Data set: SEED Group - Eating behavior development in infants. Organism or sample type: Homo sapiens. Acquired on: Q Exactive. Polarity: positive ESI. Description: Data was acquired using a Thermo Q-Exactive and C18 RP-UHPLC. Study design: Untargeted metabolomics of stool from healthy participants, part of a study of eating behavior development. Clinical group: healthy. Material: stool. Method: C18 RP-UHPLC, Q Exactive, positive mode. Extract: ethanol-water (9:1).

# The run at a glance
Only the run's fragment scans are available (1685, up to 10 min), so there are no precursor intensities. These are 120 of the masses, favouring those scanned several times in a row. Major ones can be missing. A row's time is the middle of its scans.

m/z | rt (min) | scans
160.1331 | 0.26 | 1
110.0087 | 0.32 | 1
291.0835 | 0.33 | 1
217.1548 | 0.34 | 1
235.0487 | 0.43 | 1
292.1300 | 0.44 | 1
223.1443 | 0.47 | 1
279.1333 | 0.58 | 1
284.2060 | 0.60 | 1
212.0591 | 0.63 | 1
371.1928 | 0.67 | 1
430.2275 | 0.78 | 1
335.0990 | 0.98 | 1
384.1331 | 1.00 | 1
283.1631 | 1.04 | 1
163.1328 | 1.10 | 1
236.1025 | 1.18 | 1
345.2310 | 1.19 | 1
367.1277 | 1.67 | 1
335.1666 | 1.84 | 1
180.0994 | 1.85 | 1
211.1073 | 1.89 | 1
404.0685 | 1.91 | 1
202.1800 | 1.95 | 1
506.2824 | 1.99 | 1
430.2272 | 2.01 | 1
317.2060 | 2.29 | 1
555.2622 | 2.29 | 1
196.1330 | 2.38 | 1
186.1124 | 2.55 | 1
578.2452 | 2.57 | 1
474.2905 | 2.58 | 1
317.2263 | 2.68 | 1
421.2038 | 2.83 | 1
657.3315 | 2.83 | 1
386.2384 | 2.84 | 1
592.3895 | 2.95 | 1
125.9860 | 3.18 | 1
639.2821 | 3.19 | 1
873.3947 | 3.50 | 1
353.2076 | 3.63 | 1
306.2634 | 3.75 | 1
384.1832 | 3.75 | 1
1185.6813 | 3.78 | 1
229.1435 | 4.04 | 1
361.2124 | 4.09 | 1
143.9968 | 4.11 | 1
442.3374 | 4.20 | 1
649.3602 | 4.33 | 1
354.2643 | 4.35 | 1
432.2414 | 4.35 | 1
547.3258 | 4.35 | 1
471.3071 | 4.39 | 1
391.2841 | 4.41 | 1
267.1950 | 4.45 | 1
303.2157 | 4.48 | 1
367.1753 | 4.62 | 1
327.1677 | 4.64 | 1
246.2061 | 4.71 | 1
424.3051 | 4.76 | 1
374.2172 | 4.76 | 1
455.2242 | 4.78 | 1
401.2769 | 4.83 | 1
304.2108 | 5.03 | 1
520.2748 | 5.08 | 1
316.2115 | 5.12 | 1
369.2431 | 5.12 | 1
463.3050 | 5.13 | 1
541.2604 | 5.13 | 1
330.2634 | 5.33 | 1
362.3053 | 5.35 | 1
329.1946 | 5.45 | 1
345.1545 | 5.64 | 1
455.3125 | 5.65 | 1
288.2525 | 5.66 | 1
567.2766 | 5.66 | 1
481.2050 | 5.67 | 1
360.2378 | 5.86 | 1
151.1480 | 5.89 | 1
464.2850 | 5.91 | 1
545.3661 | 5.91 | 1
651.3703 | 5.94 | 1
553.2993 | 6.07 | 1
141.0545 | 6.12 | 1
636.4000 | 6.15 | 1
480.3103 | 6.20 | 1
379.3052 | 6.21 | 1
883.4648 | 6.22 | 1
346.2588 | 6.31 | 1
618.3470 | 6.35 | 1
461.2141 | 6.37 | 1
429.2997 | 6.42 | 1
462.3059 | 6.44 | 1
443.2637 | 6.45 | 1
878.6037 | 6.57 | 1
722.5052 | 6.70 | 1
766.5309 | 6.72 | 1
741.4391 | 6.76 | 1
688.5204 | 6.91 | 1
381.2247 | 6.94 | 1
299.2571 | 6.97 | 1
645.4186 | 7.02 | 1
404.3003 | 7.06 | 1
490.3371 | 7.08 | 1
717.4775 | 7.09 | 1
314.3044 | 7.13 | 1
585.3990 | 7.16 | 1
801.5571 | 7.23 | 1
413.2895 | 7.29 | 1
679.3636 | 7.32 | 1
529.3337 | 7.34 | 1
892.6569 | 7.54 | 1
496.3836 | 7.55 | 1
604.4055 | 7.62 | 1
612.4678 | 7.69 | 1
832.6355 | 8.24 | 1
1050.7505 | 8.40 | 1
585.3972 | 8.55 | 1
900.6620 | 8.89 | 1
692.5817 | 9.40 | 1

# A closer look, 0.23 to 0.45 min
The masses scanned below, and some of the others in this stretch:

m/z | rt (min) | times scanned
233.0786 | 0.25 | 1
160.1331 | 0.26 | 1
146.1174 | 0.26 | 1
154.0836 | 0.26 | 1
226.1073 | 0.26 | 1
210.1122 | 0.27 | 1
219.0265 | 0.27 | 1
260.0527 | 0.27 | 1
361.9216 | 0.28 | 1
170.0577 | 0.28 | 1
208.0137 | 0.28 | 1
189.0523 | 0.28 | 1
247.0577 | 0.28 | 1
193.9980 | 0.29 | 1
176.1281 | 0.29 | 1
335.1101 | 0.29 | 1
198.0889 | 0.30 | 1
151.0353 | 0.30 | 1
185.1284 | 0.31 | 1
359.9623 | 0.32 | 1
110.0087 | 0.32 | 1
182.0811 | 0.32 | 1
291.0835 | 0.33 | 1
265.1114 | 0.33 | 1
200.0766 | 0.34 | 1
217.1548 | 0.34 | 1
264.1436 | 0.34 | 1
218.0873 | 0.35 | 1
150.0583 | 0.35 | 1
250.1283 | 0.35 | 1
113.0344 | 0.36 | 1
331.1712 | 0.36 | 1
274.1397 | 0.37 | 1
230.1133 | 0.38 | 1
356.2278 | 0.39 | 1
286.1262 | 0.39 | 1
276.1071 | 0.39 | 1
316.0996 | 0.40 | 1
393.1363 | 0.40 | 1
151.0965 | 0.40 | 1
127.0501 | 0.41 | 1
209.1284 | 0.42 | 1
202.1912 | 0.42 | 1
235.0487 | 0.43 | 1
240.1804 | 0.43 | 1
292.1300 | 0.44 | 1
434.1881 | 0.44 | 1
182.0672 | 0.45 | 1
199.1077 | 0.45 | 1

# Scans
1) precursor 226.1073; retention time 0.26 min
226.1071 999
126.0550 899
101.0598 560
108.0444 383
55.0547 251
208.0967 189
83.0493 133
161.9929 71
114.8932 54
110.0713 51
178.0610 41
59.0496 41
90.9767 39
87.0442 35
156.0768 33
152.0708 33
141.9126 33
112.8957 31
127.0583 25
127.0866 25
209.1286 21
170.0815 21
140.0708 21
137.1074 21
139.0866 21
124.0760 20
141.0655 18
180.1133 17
Ion C11H16NO4+, likely [M+H]+ of C11H15NO4; structure open.
Ranked candidates for C11H15NO4 [M+H]+:
  5-(3-hydroxy-2-methyl-4-oxo-1-pyridinyl)pentanoic acid, Cc1c(O)c(=O)ccn1CCCCC(=O)O: 23%
  none of these: 77%
Fragment ions:
  55.0547: C4H7+ (C7H9NO4 lost)
  59.0496: C3H7O+ (C8H9NO3 lost)
  83.0493: C5H7O+ (C6H9NO3 lost)
  101.0598: C5H9O2+ (C6H7NO2 lost)
  108.0444: C6H6NO+ (C5H10O3 lost)
  126.0550: C6H8NO2+ (C5H8O2 lost)
  208.0967: C11H14NO3+ (H2O lost)
  226.1071: C11H16NO4+ (precursor)

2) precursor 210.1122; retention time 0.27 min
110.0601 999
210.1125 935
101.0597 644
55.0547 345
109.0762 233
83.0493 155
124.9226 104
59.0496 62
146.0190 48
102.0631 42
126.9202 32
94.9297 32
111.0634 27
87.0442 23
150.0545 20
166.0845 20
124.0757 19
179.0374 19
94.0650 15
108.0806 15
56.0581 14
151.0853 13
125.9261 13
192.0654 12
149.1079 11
The ion is C11H16NO3+.
Ranked candidates for C11H15NO3 [M+H]+:
  5-(4-methyl-2-oxo-1-pyridinyl)pentanoic acid, Cc1ccn(CCCCC(=O)O)c(=O)c1: 6%
  5-(3-methyl-2-oxo-1-pyridinyl)pentanoic acid, Cc1cccn(CCCCC(=O)O)c1=O: 4%
  none of these: 90%
Fragment ions:
  55.0547: C4H7+ (C7H9NO3 lost)
  59.0496: C3H7O+ (C8H9NO2 lost)
  83.0493: C5H7O+ (C6H9NO2 lost)
  101.0597: C5H9O2+ (C6H7NO lost)
  110.0601: C6H8NO+ (C5H8O2 lost)
  210.1125: C11H16NO3+ (precursor)

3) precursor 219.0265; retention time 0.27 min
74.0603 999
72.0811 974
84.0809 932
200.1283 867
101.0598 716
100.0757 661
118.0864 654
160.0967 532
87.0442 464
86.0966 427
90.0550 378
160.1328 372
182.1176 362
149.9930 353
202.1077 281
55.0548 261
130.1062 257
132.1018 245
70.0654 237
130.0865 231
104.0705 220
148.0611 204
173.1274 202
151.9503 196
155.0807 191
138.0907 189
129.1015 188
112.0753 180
Small ions: 90.0550 C3H8NO2+, 74.0603 C3H8NO+, 70.0654 C4H8N+. Possible markers: 70.0654 (proline immonium). No confident formula. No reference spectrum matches.

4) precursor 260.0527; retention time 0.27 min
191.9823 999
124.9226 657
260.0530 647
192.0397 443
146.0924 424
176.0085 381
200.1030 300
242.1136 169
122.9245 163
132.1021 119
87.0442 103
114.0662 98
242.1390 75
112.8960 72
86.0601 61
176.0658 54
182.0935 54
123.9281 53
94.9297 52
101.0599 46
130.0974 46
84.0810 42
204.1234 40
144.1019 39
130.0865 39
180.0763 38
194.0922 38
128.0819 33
Reads as inorganic or metal-containing ion. This scan alone may not settle the call.

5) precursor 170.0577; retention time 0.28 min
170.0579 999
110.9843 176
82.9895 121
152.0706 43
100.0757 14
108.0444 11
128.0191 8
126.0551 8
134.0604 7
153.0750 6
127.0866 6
Ion C6H13KNO2+, likely [M+K]+ of C6H13NO2; structure open. Another ion of the same compound would help confirm this.
Fragment ions:
  82.9895: C2H4KO+ (C4H9NO lost)
  100.0757: C5H10NO+ (CH3KO lost)
  110.9843: C3H4KO2+ (C3H9N lost)
  170.0579: C6H13KNO2+ (precursor)

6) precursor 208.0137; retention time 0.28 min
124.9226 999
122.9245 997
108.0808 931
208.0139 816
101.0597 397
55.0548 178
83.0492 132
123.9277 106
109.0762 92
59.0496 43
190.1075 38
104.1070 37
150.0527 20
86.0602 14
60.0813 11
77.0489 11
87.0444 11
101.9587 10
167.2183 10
Reads as inorganic or metal-containing ion.

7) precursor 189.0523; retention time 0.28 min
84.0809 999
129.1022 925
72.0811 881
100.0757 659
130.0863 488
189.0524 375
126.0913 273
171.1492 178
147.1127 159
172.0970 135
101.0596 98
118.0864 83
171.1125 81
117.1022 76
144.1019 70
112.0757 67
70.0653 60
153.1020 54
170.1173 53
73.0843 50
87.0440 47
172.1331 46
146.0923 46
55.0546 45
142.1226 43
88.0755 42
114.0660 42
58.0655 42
Small ions: 84.0809 C5H10N+, 72.0811 C4H10N+, 70.0653 C4H8N+. Possible markers: 84.0809 (lysine or pipecolate immonium). No confident formula. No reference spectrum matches.

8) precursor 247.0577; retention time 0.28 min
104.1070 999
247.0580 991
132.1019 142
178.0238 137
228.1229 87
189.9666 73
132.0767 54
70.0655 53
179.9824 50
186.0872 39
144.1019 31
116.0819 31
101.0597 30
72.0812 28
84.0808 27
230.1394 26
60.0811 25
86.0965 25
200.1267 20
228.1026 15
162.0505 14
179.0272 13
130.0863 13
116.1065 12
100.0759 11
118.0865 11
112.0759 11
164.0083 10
Small ions: 70.0655 C4H8N+. No confident formula. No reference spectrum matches.

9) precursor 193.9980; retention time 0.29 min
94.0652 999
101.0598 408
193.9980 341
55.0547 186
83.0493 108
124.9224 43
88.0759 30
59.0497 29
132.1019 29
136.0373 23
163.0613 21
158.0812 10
No confident formula. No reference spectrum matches.

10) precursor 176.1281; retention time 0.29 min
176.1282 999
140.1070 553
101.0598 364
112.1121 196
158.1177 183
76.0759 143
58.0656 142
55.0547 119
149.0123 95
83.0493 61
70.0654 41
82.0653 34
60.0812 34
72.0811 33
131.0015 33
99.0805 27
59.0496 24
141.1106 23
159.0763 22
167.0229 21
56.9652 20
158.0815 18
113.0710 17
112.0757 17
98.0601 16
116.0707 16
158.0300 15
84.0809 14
[M+H]+ of C8H17NO3; best candidate, uncertain: 5-(2-hydroxypropylamino)pentanoic acid, CC(O)CNCCCCC(=O)O.
Ranked candidates for C8H17NO3 [M+H]+:
  5-(2-hydroxypropylamino)pentanoic acid, CC(O)CNCCCCC(=O)O: 64%
  none of these: 36%
Fragment ions:
  55.0547: C4H7+ (C4H11NO3 lost)
  58.0656: C3H8N+ (C5H10O3 lost)
  59.0496: C3H7O+ (C5H11NO2 lost)
  60.0812: C3H10N+ (C5H8O3 lost)
  70.0654: C4H8N+ (C4H10O3 lost)
  72.0811: C4H10N+ (C4H8O3 lost)
  76.0759: C3H10NO+ (C5H8O2 lost)
  82.0653: C5H8N+
  83.0493: C5H7O+
  99.0805: C6H11O+ (C2H7NO2 lost)
  101.0598: C5H9O2+ (C3H9NO lost)
  112.1121: C7H14N+ (CH2O2 + H2O lost)
  140.1070: C8H14NO+ (2 H2O lost)
  158.1177: C8H16NO2+ (H2O lost)
  176.1282: C8H18NO3+ (precursor)

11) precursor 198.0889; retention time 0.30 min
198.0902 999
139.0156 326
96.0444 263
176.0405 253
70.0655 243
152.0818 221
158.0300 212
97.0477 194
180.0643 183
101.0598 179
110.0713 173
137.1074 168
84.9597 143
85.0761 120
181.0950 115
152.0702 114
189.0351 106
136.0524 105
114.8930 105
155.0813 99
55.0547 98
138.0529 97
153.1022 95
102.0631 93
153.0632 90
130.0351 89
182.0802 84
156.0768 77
Best ion formula, uncertain: C8H17KNO2+. Another ion of the same compound would help confirm this.

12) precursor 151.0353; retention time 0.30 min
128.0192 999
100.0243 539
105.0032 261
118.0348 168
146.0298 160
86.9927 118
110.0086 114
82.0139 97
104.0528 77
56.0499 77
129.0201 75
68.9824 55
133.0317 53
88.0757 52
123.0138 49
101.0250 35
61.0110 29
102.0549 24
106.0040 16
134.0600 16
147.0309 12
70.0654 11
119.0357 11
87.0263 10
Likely magnesium adduct ion: MgC5H7N2O2+.

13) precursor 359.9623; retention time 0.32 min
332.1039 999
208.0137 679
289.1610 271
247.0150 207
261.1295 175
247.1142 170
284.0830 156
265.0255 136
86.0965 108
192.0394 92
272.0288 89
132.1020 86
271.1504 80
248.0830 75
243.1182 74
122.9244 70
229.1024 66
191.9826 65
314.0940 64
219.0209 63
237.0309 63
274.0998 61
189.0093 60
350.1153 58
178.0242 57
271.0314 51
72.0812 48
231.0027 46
Small ions: 132.1020 C6H14NO2+, 86.0965 C5H12N+. No confident formula. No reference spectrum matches.

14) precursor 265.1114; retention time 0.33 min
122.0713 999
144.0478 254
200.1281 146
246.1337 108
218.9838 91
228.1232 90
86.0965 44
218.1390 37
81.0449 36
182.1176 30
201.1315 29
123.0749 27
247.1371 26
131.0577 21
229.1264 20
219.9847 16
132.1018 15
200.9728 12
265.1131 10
The ion is C12H17N4OS+.
Fragment ions:
  86.0965: C5H12N+ (C7H5N3OS lost)
  122.0713: C6H8N3+ (C6H9NOS lost)
  144.0478: C6H10NOS+ (C6H7N3 lost)
  265.1131: C12H17N4OS+ (precursor)

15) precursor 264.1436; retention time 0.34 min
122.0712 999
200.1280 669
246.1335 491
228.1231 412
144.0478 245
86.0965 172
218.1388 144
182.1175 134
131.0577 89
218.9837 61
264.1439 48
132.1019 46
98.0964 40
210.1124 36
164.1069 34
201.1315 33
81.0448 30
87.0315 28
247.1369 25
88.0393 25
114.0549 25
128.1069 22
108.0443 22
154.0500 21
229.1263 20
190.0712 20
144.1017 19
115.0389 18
Ion C11H22NO6+, likely [M+H]+ of C11H21NO6; structure open. Class: Carboxylic acids and derivatives.
Ranked candidates for C11H21NO6 [M+H]+:
  CC(C)CC(NCC(=O)C(O)C(O)CO)C(=O)O: 19%
  CC(C)CC(NCC1(O)OCC(O)C1O)C(=O)O (in silico): 6%
  none of these: 75%
Fragment ions:
  86.0965: C5H12N+ (C6H10O6 lost)
  132.1019: C6H14NO2+ (C5H8O4 lost)
  182.1175: C10H16NO2+
  200.1280: C10H18NO3+ (CH2O2 + H2O lost)
  218.1388: C10H20NO4+ (CH2O2 lost)
  228.1231: C11H18NO4+ (2 H2O lost)
  246.1335: C11H20NO5+ (H2O lost)
  264.1439: C11H22NO6+ (precursor)

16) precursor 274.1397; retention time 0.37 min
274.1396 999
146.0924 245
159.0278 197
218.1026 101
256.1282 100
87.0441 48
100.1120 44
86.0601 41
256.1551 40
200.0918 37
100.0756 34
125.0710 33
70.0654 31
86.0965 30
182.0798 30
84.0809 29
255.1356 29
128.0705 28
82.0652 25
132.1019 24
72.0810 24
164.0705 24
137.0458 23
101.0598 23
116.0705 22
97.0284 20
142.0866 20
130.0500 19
Best ion formula, uncertain: C11H20N3O5+.
Fragment ions:
  70.0654: C4H8N+
  72.0810: C4H10N+
  82.0652: C5H8N+ (C6H12N2O5 lost)
  84.0809: C5H10N+ (C6H10N2O5 lost)
  86.0601: C4H8NO+ (C7H12N2O4 lost)
  86.0965: C5H12N+ (C6H8N2O5 lost)
  87.0441: C4H7O2+ (C7H13N3O3 lost)
  97.0284: C5H5O2+ (C6H15N3O3 lost)
  100.0756: C5H10NO+ (C6H10N2O4 lost)
  100.1120: C6H14N+ (C5H6N2O5 lost)
  101.0598: C5H9O2+ (C6H11N3O3 lost)
  116.0705: C5H10NO2+ (C6H10N2O3 lost)
  125.0710: C6H9N2O+ (C5H11NO4 lost)
  128.0705: C6H10NO2+ (C5H10N2O3 lost)
  130.0500: C5H8NO3+ (C6H12N2O2 lost)
  132.1019: C6H14NO2+ (C5H6N2O3 lost)
  142.0866: C7H12NO2+ (C4H8N2O3 lost)
  146.0924: C5H12N3O2+ (C6H8O3 lost)
  164.0705: C9H10NO2+
  200.0918: C9H14NO4+ (C2H6N2O lost)
  218.1026: C9H16NO5+ (C2H4N2 lost)
  256.1282: C11H18N3O4+ (H2O lost)
  274.1396: C11H20N3O5+ (precursor)

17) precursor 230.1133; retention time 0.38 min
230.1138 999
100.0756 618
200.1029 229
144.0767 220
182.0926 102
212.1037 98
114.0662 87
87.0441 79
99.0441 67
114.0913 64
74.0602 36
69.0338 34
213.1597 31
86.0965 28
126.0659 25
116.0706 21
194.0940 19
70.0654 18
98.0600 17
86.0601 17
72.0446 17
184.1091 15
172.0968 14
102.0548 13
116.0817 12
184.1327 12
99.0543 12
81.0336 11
The ion is C9H16N3O4+. This scan alone may not settle the call.
Fragment ions:
  69.0338: C4H5O+ (C5H11N3O3 lost)
  74.0602: C3H8NO+ (C6H8N2O3 lost)
  86.0965: C5H12N+ (C4H4N2O4 lost)
  87.0441: C4H7O2+ (C5H9N3O2 lost)
  99.0441: C5H7O2+ (C4H9N3O2 lost)
  100.0756: C5H10NO+ (C4H6N2O3 lost)
  114.0662: C4H8N3O+ (C5H8O3 lost)
  114.0913: C6H12NO+ (C3H4N2O3 lost)
  126.0659: C5H8N3O+ (C4H8O3 lost)
  144.0767: C5H10N3O2+ (C4H6O2 lost)
  182.0926: C8H12N3O2+ (CH4O2 lost)
  200.1029: C8H14N3O3+ (CH2O lost)
  212.1037: C9H14N3O3+ (H2O lost)
  230.1138: C9H16N3O4+ (precursor)

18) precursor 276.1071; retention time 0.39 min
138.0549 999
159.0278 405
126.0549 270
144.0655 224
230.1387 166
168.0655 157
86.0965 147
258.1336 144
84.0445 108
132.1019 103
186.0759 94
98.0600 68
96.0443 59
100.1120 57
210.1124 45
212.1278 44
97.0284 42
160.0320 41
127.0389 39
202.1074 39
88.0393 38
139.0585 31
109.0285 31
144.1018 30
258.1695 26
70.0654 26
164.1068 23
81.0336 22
Likely N-Acetylmuramic Acid, CC(=O)NC1C(O)OC(CO)C(O)C1OC(C)C(=O)O (C11H19NO8, [M+H-H2O]+). Class: Organooxygen compounds.
Ranked candidates:
  N-Acetylmuramic Acid, CC(=O)NC1C(O)OC(CO)C(O)C1OC(C)C(=O)O as [M+H-H2O]+: 70%
  CC(O)=NC1C2OCC(O2)C(O)C1OC(C)C(=O)O as [M+H]+: 17%
  none of these: 13%
Fragment ions:
  84.0445: C4H6NO+ (C7H12O6 lost)
  86.0965: C5H12N+ (C6H6O7 lost)
  96.0443: C5H6NO+ (C6H12O6 lost)
  97.0284: C5H5O2+ (C6H13NO5 lost)
  98.0600: C5H8NO+ (C6H10O6 lost)
  100.1120: C6H14N+ (C5H4O7 lost)
  126.0549: C6H8NO2+ (C5H10O5 lost)
  132.1019: C6H14NO2+ (C5H4O5 lost)
  138.0549: C7H8NO2+ (C4H10O5 lost)
  144.0655: C6H10NO3+ (C5H8O4 lost)
  168.0655: C8H10NO3+ (C3H8O4 lost)
  186.0759: C8H12NO4+ (C3H6O3 lost)

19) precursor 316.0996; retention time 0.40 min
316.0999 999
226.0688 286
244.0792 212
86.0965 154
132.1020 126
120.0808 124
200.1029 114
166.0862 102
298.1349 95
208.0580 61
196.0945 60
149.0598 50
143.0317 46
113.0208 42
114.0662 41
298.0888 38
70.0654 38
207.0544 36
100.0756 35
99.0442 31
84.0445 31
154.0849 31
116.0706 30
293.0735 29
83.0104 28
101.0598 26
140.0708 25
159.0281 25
Likely N-Acetylmuramic Acid, CC(=O)NC1C(O)OC(CO)C(O)C1OC(C)C(=O)O (C11H19NO8, [M+Na]+).
Ranked candidates for C11H19NO8 [M+Na]+:
  N-Acetylmuramic Acid, CC(=O)NC1C(O)OC(CO)C(O)C1OC(C)C(=O)O: 86%
  none of these: 14%
Fragment ions:
  70.0654: C4H8N+
  83.0104: C2H4NaO2+
  84.0445: C4H6NO+
  86.0965: C5H12N+
  99.0442: C5H7O2+
  100.0756: C5H10NO+
  101.0598: C5H9O2+
  113.0208: C3H6NaO3+
  116.0706: C5H10NO2+
  120.0808: C8H10N+
  132.1020: C6H14NO2+ (C5H5NaO6 lost)
  140.0708: C7H10NO2+ (C4H9NaO6 lost)
  143.0317: C4H8NaO4+ (C7H11NO4 lost)
  149.0598: C9H9O2+
  159.0281: C6H7O5+ (C5H12NNaO3 lost)
  166.0862: C9H12NO2+
  196.0945: C8H15NNaO3+ (C3H4O5 lost)
  208.0580: C8H11NNaO4+ (C3H8O4 lost)
  226.0688: C8H13NNaO5+ (C3H6O3 lost)
  244.0792: C8H15NNaO6+ (C3H4O2 lost)
  298.0888: C11H17NNaO7+ (H2O lost)
  316.0999: C11H19NNaO8+ (precursor)

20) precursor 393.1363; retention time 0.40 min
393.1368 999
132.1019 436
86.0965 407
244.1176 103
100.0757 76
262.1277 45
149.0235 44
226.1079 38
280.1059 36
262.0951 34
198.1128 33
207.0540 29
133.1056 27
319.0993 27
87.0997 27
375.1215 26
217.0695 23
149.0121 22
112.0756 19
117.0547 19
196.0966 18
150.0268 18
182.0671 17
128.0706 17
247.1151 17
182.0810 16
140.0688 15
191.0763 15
Small ions: 132.1019 C6H14NO2+, 100.0757 C5H10NO+, 86.0965 C5H12N+. Possible markers: 86.0965 (leucine or isoleucine immonium). No confident formula. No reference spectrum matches.

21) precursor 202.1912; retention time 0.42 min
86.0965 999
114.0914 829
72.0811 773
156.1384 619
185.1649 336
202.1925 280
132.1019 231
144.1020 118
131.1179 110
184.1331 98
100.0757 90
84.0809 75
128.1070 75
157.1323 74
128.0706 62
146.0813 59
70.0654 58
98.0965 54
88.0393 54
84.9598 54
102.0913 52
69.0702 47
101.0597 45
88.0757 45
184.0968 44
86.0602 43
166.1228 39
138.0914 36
Ion C10H24N3O+, likely [M+H]+ of C10H23N3O; structure open.
Ranked candidates for C10H23N3O [M+H]+:
  N-[4-(4-aminobutylamino)butyl]acetamide, CC(=O)NCCCCNCCCCN: 11%
  N-[3-(4-aminobutylamino)propyl]propanamide, CCC(=O)NCCCNCCCCN (in silico): 3%
  none of these: 86%
Fragment ions:
  69.0702: C5H9+ (C5H15N3O lost)
  70.0654: C4H8N+ (C6H16N2O lost)
  72.0811: C4H10N+ (C6H14N2O lost)
  84.0809: C5H10N+ (C5H14N2O lost)
  86.0602: C4H8NO+ (C6H16N2 lost)
  86.0965: C5H12N+ (C5H12N2O lost)
  88.0757: C4H10NO+ (C6H14N2 lost)
  98.0965: C6H12N+ (C4H12N2O lost)
  100.0757: C5H10NO+ (C5H14N2 lost)
  102.0913: C5H12NO+ (C5H12N2 lost)
  114.0914: C6H12NO+ (C4H12N2 lost)
  128.1070: C7H14NO+ (C3H10N2 lost)
  131.1179: C6H15N2O+ (C4H9N lost)
  156.1384: C9H18NO+ (CH6N2 lost)
  185.1649: C10H21N2O+ (NH3 lost)
  202.1925: C10H24N3O+ (precursor)

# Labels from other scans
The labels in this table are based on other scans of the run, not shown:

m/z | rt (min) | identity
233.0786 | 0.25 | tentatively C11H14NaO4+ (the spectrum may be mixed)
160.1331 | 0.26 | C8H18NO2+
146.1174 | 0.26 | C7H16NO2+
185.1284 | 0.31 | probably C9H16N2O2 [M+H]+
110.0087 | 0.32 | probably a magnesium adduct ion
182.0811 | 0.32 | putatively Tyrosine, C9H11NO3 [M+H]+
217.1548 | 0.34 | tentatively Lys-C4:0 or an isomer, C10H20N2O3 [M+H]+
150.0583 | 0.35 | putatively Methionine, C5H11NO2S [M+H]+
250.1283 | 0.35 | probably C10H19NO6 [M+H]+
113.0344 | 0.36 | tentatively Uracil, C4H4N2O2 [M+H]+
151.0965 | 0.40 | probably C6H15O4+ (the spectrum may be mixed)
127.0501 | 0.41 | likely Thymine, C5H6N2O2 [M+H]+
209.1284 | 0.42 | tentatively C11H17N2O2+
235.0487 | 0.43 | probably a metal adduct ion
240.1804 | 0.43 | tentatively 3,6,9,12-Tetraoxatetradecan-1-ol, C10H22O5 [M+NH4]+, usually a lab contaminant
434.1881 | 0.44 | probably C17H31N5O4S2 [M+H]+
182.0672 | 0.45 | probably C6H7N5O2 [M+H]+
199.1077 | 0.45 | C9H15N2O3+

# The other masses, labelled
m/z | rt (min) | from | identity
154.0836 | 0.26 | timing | probably [M+Na]+ of the molecule that gives 170.0577 (C6H13NO2)
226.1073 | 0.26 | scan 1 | probably C11H15NO4 [M+H]+
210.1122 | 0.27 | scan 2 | C11H16NO3+
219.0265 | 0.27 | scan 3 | no label
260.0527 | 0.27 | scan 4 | probably an inorganic or metal-containing ion
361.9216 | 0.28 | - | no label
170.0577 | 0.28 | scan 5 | probably C6H13NO2 [M+K]+
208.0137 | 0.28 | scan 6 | probably an inorganic or metal-containing ion
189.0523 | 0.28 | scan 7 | no label
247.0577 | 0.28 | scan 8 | no label
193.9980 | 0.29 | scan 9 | no label
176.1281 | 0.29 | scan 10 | tentatively 5-(2-hydroxypropylamino)pentanoic acid, C8H17NO3 [M+H]+
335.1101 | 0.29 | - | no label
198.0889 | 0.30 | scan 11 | tentatively C8H17KNO2+
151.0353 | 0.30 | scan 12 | probably a magnesium adduct ion
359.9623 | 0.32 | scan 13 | no label
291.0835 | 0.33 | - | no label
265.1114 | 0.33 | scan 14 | C12H17N4OS+
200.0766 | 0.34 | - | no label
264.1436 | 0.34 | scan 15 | probably C11H21NO6 [M+H]+
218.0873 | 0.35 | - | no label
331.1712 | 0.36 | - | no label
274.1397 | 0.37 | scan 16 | tentatively C11H20N3O5+
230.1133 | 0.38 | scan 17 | probably C9H16N3O4+
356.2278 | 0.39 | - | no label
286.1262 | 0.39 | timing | probably [M+Na]+ of the molecule that gives 264.1436 (C11H21NO6)
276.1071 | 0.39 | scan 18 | likely N-Acetylmuramic Acid, C11H19NO8 [M+H-H2O]+
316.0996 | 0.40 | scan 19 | likely N-Acetylmuramic Acid, C11H19NO8 [M+Na]+
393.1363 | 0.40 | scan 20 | no label
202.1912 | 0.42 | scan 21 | probably C10H23N3O [M+H]+
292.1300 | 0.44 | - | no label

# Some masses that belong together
- At 0.28 min, 2 masses probably come from one molecule, C6H13NO2: 170.0577 [M+K]+ and 154.0836 [M+Na]+.
- At 0.34 min, 2 masses probably come from one molecule, C11H21NO6: 264.1436 [M+H]+ and 286.1262 [M+Na]+.